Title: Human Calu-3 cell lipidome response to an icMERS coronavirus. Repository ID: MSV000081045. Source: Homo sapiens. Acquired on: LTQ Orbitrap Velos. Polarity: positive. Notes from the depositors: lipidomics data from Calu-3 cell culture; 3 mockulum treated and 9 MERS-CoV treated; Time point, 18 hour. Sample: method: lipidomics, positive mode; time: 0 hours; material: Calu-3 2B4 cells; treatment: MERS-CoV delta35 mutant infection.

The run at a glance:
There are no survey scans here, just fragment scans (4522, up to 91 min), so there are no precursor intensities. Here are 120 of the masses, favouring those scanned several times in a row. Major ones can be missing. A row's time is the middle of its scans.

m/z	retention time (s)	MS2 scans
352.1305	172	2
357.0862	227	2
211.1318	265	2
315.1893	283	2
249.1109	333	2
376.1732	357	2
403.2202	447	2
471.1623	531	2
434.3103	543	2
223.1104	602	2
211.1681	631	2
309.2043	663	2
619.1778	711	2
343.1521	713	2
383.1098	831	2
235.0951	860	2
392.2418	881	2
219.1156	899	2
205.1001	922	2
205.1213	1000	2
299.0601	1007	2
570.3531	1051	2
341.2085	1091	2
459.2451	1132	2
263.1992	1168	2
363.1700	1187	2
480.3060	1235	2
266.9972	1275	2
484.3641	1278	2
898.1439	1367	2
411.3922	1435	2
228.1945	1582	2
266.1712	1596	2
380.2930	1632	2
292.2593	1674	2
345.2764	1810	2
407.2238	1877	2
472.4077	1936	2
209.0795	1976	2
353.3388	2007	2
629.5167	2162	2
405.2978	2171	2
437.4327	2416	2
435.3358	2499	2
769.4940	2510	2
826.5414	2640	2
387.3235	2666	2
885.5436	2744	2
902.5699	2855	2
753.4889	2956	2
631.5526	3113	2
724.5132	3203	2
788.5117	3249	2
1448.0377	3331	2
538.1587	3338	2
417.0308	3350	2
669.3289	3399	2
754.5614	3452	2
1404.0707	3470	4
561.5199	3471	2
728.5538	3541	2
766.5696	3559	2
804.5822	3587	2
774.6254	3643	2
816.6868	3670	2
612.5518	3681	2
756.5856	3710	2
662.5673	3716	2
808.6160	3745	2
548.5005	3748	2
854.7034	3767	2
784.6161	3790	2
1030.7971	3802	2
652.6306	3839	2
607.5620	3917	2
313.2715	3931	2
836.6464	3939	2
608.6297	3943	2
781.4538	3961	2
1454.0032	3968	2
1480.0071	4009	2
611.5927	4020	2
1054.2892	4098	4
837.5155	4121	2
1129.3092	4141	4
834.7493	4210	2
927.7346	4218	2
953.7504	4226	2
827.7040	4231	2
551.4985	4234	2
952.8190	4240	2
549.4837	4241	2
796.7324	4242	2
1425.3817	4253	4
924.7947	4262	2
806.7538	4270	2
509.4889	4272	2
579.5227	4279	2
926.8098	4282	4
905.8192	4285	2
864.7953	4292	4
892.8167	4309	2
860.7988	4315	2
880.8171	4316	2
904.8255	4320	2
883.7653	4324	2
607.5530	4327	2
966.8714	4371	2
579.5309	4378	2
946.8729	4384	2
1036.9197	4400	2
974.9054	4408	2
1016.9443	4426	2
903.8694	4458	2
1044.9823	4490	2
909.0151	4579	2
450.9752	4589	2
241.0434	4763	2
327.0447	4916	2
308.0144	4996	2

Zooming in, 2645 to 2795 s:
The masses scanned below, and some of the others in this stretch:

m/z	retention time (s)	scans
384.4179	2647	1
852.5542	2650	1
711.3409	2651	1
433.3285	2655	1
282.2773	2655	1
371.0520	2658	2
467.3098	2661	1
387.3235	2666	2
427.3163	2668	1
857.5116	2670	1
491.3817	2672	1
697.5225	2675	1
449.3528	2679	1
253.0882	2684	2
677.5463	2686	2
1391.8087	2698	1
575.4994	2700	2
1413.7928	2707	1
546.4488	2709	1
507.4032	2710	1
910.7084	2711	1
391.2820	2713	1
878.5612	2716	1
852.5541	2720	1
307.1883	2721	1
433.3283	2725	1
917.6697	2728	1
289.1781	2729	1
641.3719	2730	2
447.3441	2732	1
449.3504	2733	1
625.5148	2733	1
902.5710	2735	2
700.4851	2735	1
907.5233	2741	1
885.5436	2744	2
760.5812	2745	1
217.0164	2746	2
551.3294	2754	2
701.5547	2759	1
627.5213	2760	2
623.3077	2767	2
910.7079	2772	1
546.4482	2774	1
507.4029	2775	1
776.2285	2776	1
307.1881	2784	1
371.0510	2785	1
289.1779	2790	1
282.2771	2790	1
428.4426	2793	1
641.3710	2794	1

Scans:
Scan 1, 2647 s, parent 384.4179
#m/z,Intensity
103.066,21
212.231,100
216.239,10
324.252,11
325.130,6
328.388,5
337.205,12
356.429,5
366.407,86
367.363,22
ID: Ion formula probably C25H54NO+. Some main peaks are unassigned, so the spectrum may be mixed.

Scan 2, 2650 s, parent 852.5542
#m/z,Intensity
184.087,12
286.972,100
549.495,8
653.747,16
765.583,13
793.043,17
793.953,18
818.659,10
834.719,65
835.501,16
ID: Ion formula probably C43H83NO13P+. This ion alone may not settle the call.

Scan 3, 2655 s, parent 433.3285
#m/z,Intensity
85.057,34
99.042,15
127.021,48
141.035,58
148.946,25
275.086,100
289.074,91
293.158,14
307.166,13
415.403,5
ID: Ion formula probably C27H45O4+. A better scan would help confirm this. Some main peaks are unassigned, so the spectrum may be mixed.

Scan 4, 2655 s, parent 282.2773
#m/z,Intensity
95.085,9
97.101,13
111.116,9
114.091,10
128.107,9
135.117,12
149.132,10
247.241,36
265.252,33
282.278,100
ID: A weak lead: FA 18:1 amide, C18H35NO, [M+H]+. (p = 0.61).
Peak assignments: 282.278 = C18H36NO+ (precursor) | 265.252 = C18H33O+ (NH3 lost) | 247.241 = C18H31+ (H2O + NH3 lost) | 149.132 = C11H17+ | 135.117 = C10H15+ | 128.107 = C7H14NO+ | 114.091 = C6H12NO+ | 111.116 = C8H15+ | 97.101 = C7H13+ | 95.085 = C7H11+

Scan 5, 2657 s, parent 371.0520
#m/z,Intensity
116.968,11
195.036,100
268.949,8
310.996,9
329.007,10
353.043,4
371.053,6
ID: Reads as metal adduct ion. (p = 0.78)

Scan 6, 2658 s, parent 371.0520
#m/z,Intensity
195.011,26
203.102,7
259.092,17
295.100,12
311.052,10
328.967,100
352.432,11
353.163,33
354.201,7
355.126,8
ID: Reads as metal adduct ion. A better scan would help confirm this. (p = 0.76)

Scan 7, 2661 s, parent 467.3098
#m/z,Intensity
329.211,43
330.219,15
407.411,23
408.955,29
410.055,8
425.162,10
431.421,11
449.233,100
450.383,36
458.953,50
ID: Ion formula probably C28H44NaO4+. This ion alone may not settle the call.

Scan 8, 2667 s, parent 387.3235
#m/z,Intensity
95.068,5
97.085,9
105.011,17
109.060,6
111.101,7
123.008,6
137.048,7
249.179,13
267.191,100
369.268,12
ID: Ion formula C26H43O2+; adduct and structure open. A better scan would help confirm this. Some main peaks are unassigned, so the spectrum may be mixed.

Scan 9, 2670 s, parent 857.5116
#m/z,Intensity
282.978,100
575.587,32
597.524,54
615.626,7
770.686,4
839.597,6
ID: Likely formula C43H79O13P ([M+Na]+, ion C43H79NaO13P+). A better scan would help confirm this. (p = 0.71).
Peak assignments: 597.524 = C40H69O3+

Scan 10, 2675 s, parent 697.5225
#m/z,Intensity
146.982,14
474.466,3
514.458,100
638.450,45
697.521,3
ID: Lipid SM 32:1;O2 (C37H75N2O6P, [M+Na]+); chains and positions are not fixed. (p = 0.97).
Peak assignments: 697.521 = C37H75N2NaO6P+ (precursor) | 638.450 = C34H66NNaO6P+ (C3H9N lost) | 146.982 = C2H5NaO4P+

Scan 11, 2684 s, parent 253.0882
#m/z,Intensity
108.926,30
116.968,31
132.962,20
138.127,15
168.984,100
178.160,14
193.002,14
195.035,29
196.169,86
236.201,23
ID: Unknown.

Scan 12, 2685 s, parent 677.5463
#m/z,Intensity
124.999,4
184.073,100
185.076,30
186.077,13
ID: Reads as inorganic or metal-containing ion. A better scan would help confirm this. (p = 0.78)

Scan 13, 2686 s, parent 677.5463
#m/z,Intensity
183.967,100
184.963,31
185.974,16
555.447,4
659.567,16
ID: Reads as inorganic or metal-containing ion. A better scan would help confirm this. (p = 0.78)

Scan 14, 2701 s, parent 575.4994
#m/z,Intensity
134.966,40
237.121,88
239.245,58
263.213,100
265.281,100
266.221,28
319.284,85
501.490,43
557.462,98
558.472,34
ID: Ion formula C37H67O4+; adduct and structure open. A better scan would help confirm this.

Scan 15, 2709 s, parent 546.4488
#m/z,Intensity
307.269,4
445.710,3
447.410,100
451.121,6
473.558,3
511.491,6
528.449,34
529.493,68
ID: Ion formula probably C34H60NO4+. A better scan would help confirm this.

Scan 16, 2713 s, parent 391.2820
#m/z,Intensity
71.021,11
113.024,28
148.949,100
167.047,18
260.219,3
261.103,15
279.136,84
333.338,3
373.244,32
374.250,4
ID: Ion formula probably C24H39O4+. Some main peaks are unassigned, so the spectrum may be mixed.

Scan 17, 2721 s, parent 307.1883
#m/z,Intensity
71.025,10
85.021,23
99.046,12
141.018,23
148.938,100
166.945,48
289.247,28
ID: Ion formula probably C18H27O4+. This ion alone may not settle the call. Some main peaks are unassigned, so the spectrum may be mixed.

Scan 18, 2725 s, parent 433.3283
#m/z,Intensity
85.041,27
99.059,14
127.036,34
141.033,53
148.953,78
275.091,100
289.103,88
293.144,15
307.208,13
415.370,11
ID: Ion formula probably C27H45O4+. Some main peaks are unassigned, so the spectrum may be mixed.

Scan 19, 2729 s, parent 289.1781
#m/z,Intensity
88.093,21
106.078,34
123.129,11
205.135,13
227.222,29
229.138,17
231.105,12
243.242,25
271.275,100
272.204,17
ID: Ion formula probably C18H25O3+. Some main peaks are unassigned, so the spectrum may be mixed.

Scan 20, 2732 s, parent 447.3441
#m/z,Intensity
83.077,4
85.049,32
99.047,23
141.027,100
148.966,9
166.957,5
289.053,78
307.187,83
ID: Ion formula probably C28H47O4+. Some main peaks are unassigned, so the spectrum may be mixed.

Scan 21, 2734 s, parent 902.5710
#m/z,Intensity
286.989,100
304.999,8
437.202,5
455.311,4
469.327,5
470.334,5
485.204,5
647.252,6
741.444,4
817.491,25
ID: Ion formula probably C47H85NO13P+. This ion alone may not settle the call. (p = 0.64).
Peak assignments: 469.327 = C23H50O7P+

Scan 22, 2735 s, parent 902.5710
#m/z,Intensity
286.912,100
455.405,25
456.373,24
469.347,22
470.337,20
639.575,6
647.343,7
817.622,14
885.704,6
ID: Ion formula probably C47H85NO13P+. This ion alone may not settle the call. Some main peaks are unassigned, so the spectrum may be mixed.

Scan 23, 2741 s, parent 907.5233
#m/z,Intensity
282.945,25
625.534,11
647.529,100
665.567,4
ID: Likely formula C47H81O13P ([M+Na]+, ion C47H81NaO13P+). A better scan would help confirm this. (p = 0.88).
Peak assignments: 282.945 = C4H5NaO11P+

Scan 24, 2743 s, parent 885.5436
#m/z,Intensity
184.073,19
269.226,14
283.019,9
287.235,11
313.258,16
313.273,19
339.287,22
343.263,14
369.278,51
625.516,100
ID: Appears at about the same time as scan 23, and the two masses fit one molecule, C47H81O13P, as [M+Na]+ there and [M+H]+ here. That would make the ion C47H82O13P+.
Peak assignments: 369.278 = C25H37O2+ | 343.263 = C23H35O2+ | 339.287 = C21H39O3+ | 313.273 = C19H37O3+ | 269.226 = C20H29+

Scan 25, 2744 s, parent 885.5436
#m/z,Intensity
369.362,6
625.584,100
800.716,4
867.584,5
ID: Elutes with scan 23, and the two masses fit one molecule, C47H81O13P, as [M+Na]+ there and [M+H]+ here. So this ion is probably C47H82O13P+.

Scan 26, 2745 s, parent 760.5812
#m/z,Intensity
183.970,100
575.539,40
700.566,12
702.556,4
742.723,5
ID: Ion formula C42H83NO8P+; adduct and structure open. A better scan would help confirm this. Some main peaks are unassigned, so the spectrum may be mixed.

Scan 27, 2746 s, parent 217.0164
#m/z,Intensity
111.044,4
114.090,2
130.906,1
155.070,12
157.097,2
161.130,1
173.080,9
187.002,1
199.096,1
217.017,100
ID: Fragments with one fitting formula: 111.044 C6H7O2+.

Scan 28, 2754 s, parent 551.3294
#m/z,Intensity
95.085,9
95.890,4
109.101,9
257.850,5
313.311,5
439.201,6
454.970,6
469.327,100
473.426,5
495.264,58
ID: Fragments with one fitting formula: 109.101 C8H13+, 95.085 C7H11+.

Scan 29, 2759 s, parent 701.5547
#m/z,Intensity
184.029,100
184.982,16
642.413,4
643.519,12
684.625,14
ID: Likely formula C39H77N2O6P ([M+H]+, ion C39H78N2O6P+). A better scan would help confirm this. (p = 0.80).
Peak assignments: 184.029 = C8H9O3P+•

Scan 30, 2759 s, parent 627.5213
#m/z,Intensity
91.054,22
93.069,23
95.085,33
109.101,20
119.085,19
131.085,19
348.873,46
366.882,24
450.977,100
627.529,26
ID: Fragments with one fitting formula: 131.085 C10H11+, 119.085 C9H11+, 109.101 C8H13+, 95.085 C7H11+, 93.069 C7H9+, 91.054 C7H7+. Often a marker: 91.054 (benzyl or tropylium); isomers are possible.

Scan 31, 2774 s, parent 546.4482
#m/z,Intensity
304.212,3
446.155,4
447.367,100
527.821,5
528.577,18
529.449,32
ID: Ion formula probably C34H60NO4+. (p = 0.79).
Peak assignments: 529.449 = C34H59NO3+• | 447.367 = C28H49NO3+•

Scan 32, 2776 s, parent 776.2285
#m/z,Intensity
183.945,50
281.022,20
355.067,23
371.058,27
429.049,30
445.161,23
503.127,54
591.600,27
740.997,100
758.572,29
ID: Reads as siloxane background ion. A better scan would help confirm this. (p = 0.93)

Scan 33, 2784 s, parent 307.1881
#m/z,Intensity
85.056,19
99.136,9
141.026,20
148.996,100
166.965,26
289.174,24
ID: Ion formula C18H27O4+; adduct and structure open. A better scan would help confirm this. Some main peaks are unassigned, so the spectrum may be mixed.

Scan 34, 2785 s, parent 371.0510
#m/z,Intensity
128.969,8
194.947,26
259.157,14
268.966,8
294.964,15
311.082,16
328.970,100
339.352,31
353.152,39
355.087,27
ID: Reads as metal adduct ion. A better scan would help confirm this. (p = 0.70)

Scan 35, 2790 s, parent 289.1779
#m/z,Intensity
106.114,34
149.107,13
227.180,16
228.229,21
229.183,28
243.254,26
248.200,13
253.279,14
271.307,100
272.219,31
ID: Ion formula C18H25O3+; adduct and structure open. A better scan would help confirm this. Some main peaks are unassigned, so the spectrum may be mixed.

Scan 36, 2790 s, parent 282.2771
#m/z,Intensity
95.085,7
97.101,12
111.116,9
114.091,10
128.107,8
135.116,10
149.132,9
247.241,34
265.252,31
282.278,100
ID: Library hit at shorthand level: FA 18:1 amide | C18H35NO | [M+H]+. Double-bond position and branching are not determined.
Peak assignments: 282.278 = C18H36NO+ (precursor) | 265.252 = C18H33O+ (NH3 lost) | 247.241 = C18H31+ (H2O + NH3 lost) | 149.132 = C11H17+ | 135.116 = C10H15+ | 128.107 = C7H14NO+ | 114.091 = C6H12NO+ | 111.116 = C8H15+ | 97.101 = C7H13+ | 95.085 = C7H11+

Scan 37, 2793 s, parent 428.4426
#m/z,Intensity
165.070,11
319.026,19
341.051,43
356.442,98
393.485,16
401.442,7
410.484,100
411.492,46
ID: Ion formula probably C27H58NO2+. A better scan would help confirm this.

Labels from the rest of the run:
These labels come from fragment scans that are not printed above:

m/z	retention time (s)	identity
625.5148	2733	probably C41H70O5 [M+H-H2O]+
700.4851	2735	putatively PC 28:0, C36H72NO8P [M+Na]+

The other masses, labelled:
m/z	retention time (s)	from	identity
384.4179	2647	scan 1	tentatively C25H54NO+ (the spectrum may be mixed)
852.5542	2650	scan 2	tentatively C43H83NO13P+
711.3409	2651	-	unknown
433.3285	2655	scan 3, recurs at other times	tentatively C27H45O4+ (the spectrum may be mixed) (perhaps background, or a peak's tail)
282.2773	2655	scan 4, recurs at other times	tentatively FA 18:1 amide, C18H35NO [M+H]+, usually a lab contaminant (perhaps background, or a peak's tail)
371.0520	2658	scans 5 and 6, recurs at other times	probably a metal adduct ion (perhaps background, or a peak's tail)
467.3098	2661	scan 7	tentatively C28H44NaO4+
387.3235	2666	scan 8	probably C26H43O2+ (the spectrum may be mixed)
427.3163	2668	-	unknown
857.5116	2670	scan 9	probably C43H79O13P [M+Na]+
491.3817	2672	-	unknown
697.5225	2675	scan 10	SM 32:1;O2, C37H75N2O6P [M+Na]+
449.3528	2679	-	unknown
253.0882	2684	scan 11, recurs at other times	unknown (perhaps background, or a peak's tail)
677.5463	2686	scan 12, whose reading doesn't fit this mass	unknown
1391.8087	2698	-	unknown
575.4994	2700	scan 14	probably C37H67O4+
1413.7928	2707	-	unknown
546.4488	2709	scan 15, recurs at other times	tentatively C34H60NO4+ (perhaps background, or a peak's tail)
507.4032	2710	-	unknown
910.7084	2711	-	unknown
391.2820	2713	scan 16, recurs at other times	tentatively C24H39O4+ (the spectrum may be mixed) (perhaps background, or a peak's tail)
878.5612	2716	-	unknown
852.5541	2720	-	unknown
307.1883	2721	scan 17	tentatively C18H27O4+ (the spectrum may be mixed)
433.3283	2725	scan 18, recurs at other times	tentatively C27H45O4+ (the spectrum may be mixed) (perhaps background, or a peak's tail)
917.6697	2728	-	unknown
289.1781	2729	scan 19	tentatively C18H25O3+ (the spectrum may be mixed)
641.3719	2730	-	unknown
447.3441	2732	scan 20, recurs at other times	tentatively C28H47O4+ (the spectrum may be mixed) (perhaps background, or a peak's tail)
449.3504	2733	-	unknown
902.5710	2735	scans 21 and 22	tentatively C47H85NO13P+
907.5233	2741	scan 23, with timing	probably [M+Na]+ of the molecule that gives 885.5436 (C47H81O13P)
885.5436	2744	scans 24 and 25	probably C47H81O13P [M+H]+
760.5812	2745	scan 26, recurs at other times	probably C42H83NO8P+ (the spectrum may be mixed) (perhaps background, or a peak's tail)
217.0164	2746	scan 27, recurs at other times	unknown (perhaps background, or a peak's tail)
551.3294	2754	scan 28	unknown
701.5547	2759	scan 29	probably C39H77N2O6P [M+H]+
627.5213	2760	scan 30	unknown
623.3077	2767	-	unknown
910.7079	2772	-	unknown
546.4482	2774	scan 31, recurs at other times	tentatively C34H60NO4+ (perhaps background, or a peak's tail)
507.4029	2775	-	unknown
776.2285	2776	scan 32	probably a siloxane background ion
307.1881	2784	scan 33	probably C18H27O4+ (the spectrum may be mixed)
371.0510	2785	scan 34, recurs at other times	probably a metal adduct ion (perhaps background, or a peak's tail)
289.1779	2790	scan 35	probably C18H25O3+ (the spectrum may be mixed)
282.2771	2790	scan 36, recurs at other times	putatively FA 18:1 amide, C18H35NO [M+H]+, usually a lab contaminant (perhaps background, or a peak's tail)
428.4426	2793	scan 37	tentatively C27H58NO2+
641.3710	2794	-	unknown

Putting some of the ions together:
- At 2744 s, 2 masses probably come from one molecule, C47H81O13P: 885.5436 [M+H]+ and 907.5233 [M+Na]+.